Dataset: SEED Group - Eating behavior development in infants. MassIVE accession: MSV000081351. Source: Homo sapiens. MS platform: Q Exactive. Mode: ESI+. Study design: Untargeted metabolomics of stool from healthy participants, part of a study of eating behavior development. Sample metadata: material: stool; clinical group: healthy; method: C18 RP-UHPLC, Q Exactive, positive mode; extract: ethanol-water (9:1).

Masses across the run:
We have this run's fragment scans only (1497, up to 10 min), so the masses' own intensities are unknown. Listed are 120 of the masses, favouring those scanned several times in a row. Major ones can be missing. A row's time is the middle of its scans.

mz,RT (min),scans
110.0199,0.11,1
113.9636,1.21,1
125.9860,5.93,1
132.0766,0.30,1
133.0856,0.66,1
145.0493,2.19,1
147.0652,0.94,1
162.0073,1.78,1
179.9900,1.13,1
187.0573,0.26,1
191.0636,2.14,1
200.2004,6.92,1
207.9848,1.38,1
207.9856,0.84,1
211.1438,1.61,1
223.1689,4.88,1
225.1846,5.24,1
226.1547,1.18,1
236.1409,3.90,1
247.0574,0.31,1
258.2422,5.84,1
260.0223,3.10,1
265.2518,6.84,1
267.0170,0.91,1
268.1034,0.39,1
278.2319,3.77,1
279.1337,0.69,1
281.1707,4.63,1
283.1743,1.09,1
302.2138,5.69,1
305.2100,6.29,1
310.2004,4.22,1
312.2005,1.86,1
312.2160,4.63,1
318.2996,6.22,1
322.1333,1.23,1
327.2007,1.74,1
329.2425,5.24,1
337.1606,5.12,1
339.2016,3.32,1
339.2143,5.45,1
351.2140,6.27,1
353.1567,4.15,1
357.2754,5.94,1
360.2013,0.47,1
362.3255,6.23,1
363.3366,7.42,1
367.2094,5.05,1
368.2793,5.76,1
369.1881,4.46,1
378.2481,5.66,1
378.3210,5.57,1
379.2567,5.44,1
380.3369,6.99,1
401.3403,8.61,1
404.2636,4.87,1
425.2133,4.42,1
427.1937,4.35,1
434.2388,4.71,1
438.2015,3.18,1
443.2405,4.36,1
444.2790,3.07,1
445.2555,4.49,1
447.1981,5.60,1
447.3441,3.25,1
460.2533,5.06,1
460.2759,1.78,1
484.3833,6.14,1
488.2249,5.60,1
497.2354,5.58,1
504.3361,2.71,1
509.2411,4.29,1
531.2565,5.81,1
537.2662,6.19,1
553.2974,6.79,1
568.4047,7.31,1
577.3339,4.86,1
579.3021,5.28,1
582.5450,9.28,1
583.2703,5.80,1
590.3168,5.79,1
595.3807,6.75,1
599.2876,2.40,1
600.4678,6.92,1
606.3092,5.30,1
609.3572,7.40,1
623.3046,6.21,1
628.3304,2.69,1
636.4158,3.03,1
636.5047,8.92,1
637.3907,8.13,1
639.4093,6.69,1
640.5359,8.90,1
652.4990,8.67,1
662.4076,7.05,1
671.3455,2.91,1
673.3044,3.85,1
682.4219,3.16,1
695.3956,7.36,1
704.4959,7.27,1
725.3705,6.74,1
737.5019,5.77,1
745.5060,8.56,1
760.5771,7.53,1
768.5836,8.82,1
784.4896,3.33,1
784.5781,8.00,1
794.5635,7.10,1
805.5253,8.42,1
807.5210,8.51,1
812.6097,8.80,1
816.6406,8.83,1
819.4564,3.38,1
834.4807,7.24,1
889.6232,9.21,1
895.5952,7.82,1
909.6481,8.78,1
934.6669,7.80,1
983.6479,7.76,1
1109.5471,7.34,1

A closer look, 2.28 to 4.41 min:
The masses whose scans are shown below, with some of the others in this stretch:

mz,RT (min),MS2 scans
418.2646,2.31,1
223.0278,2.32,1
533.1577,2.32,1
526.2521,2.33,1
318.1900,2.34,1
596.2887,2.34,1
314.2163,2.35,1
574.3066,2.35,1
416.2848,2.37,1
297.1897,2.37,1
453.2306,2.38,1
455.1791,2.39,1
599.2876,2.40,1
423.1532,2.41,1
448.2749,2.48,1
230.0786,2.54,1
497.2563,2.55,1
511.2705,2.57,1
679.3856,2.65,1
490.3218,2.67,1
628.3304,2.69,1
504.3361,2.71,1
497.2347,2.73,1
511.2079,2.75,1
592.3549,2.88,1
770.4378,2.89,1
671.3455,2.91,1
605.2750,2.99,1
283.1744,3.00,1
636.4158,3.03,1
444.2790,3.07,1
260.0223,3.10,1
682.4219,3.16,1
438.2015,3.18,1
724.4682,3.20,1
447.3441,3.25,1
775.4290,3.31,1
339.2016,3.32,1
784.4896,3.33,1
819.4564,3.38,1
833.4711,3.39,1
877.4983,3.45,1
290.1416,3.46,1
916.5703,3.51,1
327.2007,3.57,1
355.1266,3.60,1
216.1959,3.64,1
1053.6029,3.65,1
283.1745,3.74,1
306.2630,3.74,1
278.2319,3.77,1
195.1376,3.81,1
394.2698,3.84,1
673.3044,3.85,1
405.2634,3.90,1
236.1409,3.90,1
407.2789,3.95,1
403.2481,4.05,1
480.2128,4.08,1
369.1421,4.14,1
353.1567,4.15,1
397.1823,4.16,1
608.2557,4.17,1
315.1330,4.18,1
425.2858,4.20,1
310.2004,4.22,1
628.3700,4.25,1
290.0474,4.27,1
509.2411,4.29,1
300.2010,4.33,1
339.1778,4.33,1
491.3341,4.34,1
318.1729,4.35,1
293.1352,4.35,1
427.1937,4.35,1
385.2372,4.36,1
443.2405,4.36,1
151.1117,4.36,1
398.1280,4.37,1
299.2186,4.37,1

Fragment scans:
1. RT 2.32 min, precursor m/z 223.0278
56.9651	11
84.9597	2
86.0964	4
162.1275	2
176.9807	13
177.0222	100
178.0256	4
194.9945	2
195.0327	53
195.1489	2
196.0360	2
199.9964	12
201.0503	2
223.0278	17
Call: Reads as calcium adduct ion (CaC9H11O4+). Estimated probability 0.56.

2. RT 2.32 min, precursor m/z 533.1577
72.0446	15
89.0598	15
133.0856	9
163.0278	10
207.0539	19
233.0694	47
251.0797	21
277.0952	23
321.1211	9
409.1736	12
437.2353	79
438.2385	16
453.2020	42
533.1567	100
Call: Losses from the precursor: SO3 to 453.2020. By mass alone: 89.0598 C4H9O2+, 72.0446 C3H6NO+.

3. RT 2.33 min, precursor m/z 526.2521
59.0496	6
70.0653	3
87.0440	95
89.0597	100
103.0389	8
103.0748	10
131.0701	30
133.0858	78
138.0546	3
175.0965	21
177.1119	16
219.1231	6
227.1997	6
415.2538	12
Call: By mass alone: 103.0389 C4H7O3+, 89.0597 C4H9O2+, 87.0440 C4H7O2+, 59.0496 C3H7O+.

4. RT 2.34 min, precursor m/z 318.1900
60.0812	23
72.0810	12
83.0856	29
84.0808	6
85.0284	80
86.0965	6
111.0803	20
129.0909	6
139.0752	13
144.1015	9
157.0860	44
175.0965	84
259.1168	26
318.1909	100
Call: Losses from the precursor: C3H9N to 259.1168. Tentatively the lipid CAR 8:1;O2 (C15H27NO6, [M+H]+). Estimated probability 0.67.

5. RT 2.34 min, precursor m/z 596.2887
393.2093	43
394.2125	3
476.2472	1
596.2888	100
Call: Losses from the precursor: C8H13NO5 to 393.2093. Ion C24H47NNaO14+, likely [M+Na]+ of C24H47NO14; structure open. Estimated probability 0.85. Class: Organooxygen compounds. This ion alone may not settle the call.

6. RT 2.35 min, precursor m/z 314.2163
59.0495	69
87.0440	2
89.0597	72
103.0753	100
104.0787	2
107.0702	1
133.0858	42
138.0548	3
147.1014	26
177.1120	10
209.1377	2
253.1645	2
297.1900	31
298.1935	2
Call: Losses from the precursor: NH3 to 297.1900. [M+NH4]+ of C13H28O7, probably hexaethylene glycol monomethyl ether, COCCOCCOCCOCCOCCOCCO. Estimated probability 0.78. Class: Organooxygen compounds.
Structure candidates for C13H28O7 [M+NH4]+, most likely first:
  hexaethylene glycol monomethyl ether, COCCOCCOCCOCCOCCOCCO: 78%
  other: 22%

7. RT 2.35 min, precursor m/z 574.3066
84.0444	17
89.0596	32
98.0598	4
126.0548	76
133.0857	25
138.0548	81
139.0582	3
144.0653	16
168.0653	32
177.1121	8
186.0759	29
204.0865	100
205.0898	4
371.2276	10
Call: Elutes with scan 5, and the two masses fit one molecule, C24H47NO14, as [M+Na]+ there and [M+H]+ here. Without that clue: Losses from the precursor: C8H13NO5 to 371.2276. By mass alone: 144.0653 C6H10NO3+, 89.0596 C4H9O2+, 84.0444 C4H6NO+. Tentative formulas, best first: C28H48NO9S+, score 0.10.

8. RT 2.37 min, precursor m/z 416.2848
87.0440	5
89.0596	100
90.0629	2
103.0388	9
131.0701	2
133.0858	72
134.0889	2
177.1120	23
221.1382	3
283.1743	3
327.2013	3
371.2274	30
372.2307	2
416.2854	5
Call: Losses from the precursor: C2H7N to 371.2274. Ion C18H42NO9+, likely [M+NH4]+ of C18H38O9; structure open. Estimated probability 0.84. Class: Organooxygen compounds.
Structure candidates for C18H38O9 [M+NH4]+, most likely first:
  3,6,9,12,15,18,21,24-octaoxahexacosan-1-ol, CCOCCOCCOCCOCCOCCOCCOCCOCCO: 41%
  other: 59%

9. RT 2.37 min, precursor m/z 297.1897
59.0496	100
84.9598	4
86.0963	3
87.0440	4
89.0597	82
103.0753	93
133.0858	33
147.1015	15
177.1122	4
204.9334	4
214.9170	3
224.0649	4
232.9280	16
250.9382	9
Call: Elutes with scan 6, and together they fit one molecule, C13H28O7, as [M+NH4]+ there and [M+H]+ here. Tentatively hexaethylene glycol monomethyl ether, COCCOCCOCCOCCOCCOCCO (C13H28O7, [M+H]+). Estimated probability 0.69. Class: Organooxygen compounds.
Structure candidates for C13H28O7 [M+H]+, most likely first:
  hexaethylene glycol monomethyl ether, COCCOCCOCCOCCOCCOCCO: 69%
  other: 31%

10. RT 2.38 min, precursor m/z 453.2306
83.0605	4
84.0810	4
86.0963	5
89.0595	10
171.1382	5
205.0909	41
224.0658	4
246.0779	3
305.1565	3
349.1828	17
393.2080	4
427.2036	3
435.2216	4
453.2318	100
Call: By mass alone: 171.1382 C10H19O2+, 89.0595 C4H9O2+, 86.0963 C5H12N+, 84.0810 C5H10N+, 83.0605 C4H7N2+.

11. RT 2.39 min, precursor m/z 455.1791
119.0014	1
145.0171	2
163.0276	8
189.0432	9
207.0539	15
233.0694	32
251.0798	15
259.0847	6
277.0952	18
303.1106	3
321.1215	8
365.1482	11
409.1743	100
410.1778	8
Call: Reads as metal adduct ion. Estimated probability 0.56.

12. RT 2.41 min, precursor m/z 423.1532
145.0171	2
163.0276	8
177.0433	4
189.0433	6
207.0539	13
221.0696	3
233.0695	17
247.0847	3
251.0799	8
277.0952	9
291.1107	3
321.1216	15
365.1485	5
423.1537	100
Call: Reads as metal adduct ion. Estimated probability 0.51.

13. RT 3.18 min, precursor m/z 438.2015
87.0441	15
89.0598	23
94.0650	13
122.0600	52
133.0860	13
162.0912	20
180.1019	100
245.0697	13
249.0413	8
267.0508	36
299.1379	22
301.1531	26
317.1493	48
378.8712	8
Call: Tentative composition C24H28N3O5+. Estimated probability 0.71.

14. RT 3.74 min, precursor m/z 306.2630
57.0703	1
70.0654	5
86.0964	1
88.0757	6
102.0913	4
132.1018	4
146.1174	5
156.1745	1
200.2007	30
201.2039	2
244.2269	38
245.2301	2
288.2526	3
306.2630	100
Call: Composition C16H36NO4+; not identified further. Estimated probability 0.99.

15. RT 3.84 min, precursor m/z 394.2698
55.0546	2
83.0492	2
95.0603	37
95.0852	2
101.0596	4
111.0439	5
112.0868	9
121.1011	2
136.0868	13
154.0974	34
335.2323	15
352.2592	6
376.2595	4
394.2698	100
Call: C21H36N3O4+ fits the precursor's mass; [M+H]+ of C21H35N3O4. Structure not assigned.

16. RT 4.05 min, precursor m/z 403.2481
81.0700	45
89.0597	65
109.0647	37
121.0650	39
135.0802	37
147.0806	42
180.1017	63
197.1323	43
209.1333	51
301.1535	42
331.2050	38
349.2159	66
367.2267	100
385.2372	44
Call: Ion C24H35O5+, likely [M+H]+ of C24H34O5; structure open. Estimated probability 0.82. Class: Steroids and steroid derivatives.
Structure candidates for C24H34O5 [M+H]+, most likely first:
  CC(CCC(=O)O)C1CCC2C3C(=CC(O)C12C)C1(C)C=CC(O)=CC1CC3O: 13%
  CC(CCC(=O)O)C1CCC2C3CC(O)C4=CC(=O)C=CC4(C)C3CC(O)C12C (in silico): 8%
  other: 79%

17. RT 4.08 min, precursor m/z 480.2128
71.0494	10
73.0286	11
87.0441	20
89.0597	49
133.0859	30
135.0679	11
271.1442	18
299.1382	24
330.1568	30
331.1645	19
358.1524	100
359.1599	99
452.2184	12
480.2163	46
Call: Losses from the precursor: CO to 452.2184. Ion C26H30N3O6+, likely [M+H]+ of C26H29N3O6; structure open. Estimated probability 0.77. Class: Tetrapyrroles and derivatives.

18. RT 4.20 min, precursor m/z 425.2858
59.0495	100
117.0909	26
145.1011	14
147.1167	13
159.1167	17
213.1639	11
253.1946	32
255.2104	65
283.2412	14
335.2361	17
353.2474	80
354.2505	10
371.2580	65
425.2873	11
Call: Ion C24H41O6+, likely [M+H]+ of C24H40O6; structure open. Estimated probability 0.91. Class: Steroids and steroid derivatives.

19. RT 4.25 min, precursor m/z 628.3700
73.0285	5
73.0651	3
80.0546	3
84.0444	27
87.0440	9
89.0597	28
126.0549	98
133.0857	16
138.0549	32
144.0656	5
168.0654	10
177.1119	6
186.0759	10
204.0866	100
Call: Composition C32H54NO11+; not identified further. Estimated probability 0.98.

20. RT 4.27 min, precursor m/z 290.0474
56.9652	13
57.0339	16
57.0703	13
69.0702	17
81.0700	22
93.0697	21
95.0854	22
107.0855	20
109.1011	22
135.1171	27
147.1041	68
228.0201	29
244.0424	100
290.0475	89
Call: Losses from the precursor: CH2O2 to 244.0424. By mass alone: 93.0697 C7H9+, 81.0700 C6H9+, 69.0702 C5H9+, 57.0703 C4H9+, 57.0339 C3H5O+.

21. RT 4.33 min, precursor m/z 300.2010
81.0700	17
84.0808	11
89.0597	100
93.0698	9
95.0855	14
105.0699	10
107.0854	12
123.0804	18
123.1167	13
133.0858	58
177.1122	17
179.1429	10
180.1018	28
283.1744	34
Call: Losses from the precursor: NH3 to 283.1744. Tentative composition C12H30NO7+. This scan alone may not settle the call. Estimated probability 0.84.
Structure candidates for C12H26O7 [M+NH4]+, most likely first:
  Hexaethylene glycol, OCCOCCOCCOCCOCCOCCO: 25%
  COC(COCCOCCOCC(OC)OC)OC: 3%
  other: 72%

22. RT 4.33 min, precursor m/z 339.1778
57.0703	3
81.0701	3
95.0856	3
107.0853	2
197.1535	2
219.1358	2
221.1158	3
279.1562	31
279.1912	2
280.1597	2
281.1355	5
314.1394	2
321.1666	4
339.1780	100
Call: Losses from the precursor: H2O to 321.1666, C2H4O2 to 279.1562. Tentative composition C16H28NaO6+. Estimated probability 0.74.

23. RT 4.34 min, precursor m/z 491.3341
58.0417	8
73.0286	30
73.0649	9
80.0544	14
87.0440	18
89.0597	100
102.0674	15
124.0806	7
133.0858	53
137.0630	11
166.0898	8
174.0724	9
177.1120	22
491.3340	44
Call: Ion C27H48NaO6+, likely [M+Na]+ of C27H48O6; structure open. Estimated probability 0.80.

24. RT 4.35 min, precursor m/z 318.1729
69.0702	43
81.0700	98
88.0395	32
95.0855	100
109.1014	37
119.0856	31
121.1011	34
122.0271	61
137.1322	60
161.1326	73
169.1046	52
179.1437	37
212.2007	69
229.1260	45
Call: Ion C15H28NO4S+, likely [M+H]+ of C15H27NO4S; structure open. Estimated probability 0.72. Class: Carboxylic acids and derivatives.
Structure candidates for C15H27NO4S [M+H]+, most likely first:
  CCCCCCC=CCC(CC(=O)O)SCC(N)C(=O)O (in silico): 5%
  CCCCCCCC1CC(SCC(N)C(=O)O)CC(=O)O1 (in silico): 5%
  other: 90%

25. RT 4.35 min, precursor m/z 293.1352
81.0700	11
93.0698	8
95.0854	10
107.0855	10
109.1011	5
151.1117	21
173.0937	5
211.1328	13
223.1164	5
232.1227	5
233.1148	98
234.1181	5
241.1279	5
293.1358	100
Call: Losses from the precursor: C2H4O2 to 233.1148. Tentative composition C14H22NaO5+. Estimated probability 0.69.

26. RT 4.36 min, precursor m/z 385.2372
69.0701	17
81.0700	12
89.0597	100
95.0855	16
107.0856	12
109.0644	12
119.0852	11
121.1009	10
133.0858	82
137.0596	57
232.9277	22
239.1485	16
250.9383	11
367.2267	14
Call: Losses from the precursor: H2O to 367.2267. Ion C24H33O4+, likely [M+H]+ of C24H32O4; structure open. Estimated probability 0.85.
Structure candidates for C24H32O4 [M+H]+, most likely first:
  Resibufogenin, CC12CCC(O)CC1CCC1C2CCC2(C)C(c3ccc(=O)oc3)CC3OC312: 15%
  COc1cc(CCC(=O)CC(O)CCCCCCc2ccccc2)ccc1O: 3%
  other: 82%

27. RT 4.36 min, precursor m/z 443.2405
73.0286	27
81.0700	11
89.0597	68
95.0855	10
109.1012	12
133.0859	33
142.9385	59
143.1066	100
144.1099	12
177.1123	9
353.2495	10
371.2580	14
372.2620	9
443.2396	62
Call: Tentative composition C24H36NaO6+. Estimated probability 0.69.

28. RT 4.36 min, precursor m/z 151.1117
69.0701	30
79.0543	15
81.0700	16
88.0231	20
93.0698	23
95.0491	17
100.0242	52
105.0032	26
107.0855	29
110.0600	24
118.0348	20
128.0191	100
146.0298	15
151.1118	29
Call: Losses from the precursor: C4H8 to 95.0491. Composition C10H15O+; not identified further. Much of the strong signal is not assigned to this ion.

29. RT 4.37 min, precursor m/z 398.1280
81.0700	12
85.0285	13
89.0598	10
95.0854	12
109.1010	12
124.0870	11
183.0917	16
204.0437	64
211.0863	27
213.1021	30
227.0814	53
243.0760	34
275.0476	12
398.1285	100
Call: Ion C19H20N5O3S+, likely [M+H]+ of C19H19N5O3S; structure open. Estimated probability 0.82.
Structure candidates for C19H19N5O3S [M+H]+, most likely first:
  Cc1cc(C)nc(NS(=O)(=O)c2ccc(NC(=O)Nc3ccccc3)cc2)n1: 49%
  other: 51%

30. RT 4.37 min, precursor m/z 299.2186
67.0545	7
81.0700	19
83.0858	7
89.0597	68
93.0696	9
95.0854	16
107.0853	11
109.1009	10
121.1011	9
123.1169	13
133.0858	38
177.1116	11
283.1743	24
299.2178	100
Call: By mass alone: 95.0854 C7H11+, 93.0696 C7H9+, 89.0597 C4H9O2+, 81.0700 C6H9+, 67.0545 C5H7+.

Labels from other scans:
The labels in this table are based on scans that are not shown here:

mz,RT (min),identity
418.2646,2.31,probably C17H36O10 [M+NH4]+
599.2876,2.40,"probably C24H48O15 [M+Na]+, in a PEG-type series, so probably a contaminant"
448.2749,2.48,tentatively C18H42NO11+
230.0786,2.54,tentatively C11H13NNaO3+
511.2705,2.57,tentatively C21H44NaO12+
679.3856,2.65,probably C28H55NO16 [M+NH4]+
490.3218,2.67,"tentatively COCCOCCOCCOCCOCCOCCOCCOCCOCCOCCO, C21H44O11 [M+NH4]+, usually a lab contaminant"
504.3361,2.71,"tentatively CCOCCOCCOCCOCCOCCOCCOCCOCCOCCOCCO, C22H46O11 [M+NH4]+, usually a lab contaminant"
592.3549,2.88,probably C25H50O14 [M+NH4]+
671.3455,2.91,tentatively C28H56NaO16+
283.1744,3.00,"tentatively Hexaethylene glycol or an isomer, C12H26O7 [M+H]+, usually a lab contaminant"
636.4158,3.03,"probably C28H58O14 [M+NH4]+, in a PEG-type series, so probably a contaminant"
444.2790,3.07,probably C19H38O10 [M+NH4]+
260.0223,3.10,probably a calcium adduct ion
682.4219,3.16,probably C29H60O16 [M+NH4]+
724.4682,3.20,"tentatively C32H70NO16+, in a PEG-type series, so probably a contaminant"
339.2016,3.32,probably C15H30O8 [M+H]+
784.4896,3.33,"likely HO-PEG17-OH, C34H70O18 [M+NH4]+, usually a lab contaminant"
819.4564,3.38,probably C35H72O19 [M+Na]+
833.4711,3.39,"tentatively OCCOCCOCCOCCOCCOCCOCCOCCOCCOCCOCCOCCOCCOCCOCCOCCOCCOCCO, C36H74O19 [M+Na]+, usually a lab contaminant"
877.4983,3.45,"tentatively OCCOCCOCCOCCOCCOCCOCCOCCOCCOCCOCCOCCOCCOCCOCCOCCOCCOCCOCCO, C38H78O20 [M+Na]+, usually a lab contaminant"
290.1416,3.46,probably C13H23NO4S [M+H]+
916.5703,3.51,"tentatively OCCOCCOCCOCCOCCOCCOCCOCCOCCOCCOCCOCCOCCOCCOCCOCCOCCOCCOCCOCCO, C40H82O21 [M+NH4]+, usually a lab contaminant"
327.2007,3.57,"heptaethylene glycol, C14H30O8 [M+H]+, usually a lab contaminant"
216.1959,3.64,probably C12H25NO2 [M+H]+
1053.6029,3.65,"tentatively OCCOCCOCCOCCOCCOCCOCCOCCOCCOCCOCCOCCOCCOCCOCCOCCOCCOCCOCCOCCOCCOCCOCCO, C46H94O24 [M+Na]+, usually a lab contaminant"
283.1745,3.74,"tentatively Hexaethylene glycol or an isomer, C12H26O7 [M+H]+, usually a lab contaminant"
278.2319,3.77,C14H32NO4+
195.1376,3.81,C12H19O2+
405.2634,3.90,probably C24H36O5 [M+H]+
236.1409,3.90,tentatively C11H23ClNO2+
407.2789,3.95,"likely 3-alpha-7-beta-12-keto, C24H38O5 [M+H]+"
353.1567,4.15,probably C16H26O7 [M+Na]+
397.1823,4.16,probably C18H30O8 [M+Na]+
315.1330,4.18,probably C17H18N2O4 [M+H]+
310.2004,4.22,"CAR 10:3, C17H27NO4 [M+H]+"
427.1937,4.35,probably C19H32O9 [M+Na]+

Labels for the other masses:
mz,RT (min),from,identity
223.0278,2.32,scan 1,probably a calcium adduct ion
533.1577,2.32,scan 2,unassigned
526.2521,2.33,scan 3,unassigned
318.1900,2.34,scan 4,"tentatively CAR 8:1;O2, C15H27NO6 [M+H]+"
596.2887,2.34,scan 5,probably C24H47NO14 [M+Na]+
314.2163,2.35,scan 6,"likely hexaethylene glycol monomethyl ether, C13H28O7 [M+NH4]+, usually a lab contaminant"
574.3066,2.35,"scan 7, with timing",probably [M+H]+ of the molecule that gives 596.2887 (C24H47NO14)
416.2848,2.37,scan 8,probably C18H38O9 [M+NH4]+
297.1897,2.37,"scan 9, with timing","probably [M+H]+ of the molecule that gives 314.2163 (likely hexaethylene glycol monomethyl ether), usually a lab contaminant"
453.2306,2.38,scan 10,unassigned
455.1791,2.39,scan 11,probably a metal adduct ion
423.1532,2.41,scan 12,probably a metal adduct ion
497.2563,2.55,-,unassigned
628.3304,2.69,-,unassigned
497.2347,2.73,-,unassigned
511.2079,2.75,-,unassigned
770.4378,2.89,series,"likely a PEG-type polymer or detergent, one of a series with steps of C2H4O"
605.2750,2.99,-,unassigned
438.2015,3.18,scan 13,tentatively C24H28N3O5+
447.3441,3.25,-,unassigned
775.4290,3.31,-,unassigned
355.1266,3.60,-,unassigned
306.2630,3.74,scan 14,C16H36NO4+
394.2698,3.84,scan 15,probably C21H35N3O4 [M+H]+
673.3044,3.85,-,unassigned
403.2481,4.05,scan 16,probably C24H34O5 [M+H]+
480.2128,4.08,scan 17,probably C26H29N3O6 [M+H]+
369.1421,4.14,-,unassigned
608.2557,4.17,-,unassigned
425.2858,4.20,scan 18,probably C24H40O6 [M+H]+
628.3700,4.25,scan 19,C32H54NO11+
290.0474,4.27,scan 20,unassigned
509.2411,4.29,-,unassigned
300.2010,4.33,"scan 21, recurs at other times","tentatively C12H30NO7+ (perhaps background, or a peak's tail)"
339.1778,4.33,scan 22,tentatively C16H28NaO6+
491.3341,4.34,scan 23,probably C27H48O6 [M+Na]+
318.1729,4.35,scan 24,probably C15H27NO4S [M+H]+
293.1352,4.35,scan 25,tentatively C14H22NaO5+
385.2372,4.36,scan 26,probably C24H32O4 [M+H]+
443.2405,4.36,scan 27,tentatively C24H36NaO6+
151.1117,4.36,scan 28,probably C10H15O+ (the spectrum may be mixed)
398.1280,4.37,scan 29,probably C19H19N5O3S [M+H]+
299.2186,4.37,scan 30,unassigned

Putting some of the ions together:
- At 2.34 min, 2 masses probably come from one molecule, C24H47NO14: 596.2887 [M+Na]+ and 574.3066 [M+H]+.
- At 2.35 min, 2 masses probably come from one molecule, likely hexaethylene glycol monomethyl ether (C13H28O7), usually a lab contaminant: 314.2163 [M+NH4]+ and 297.1897 [M+H]+.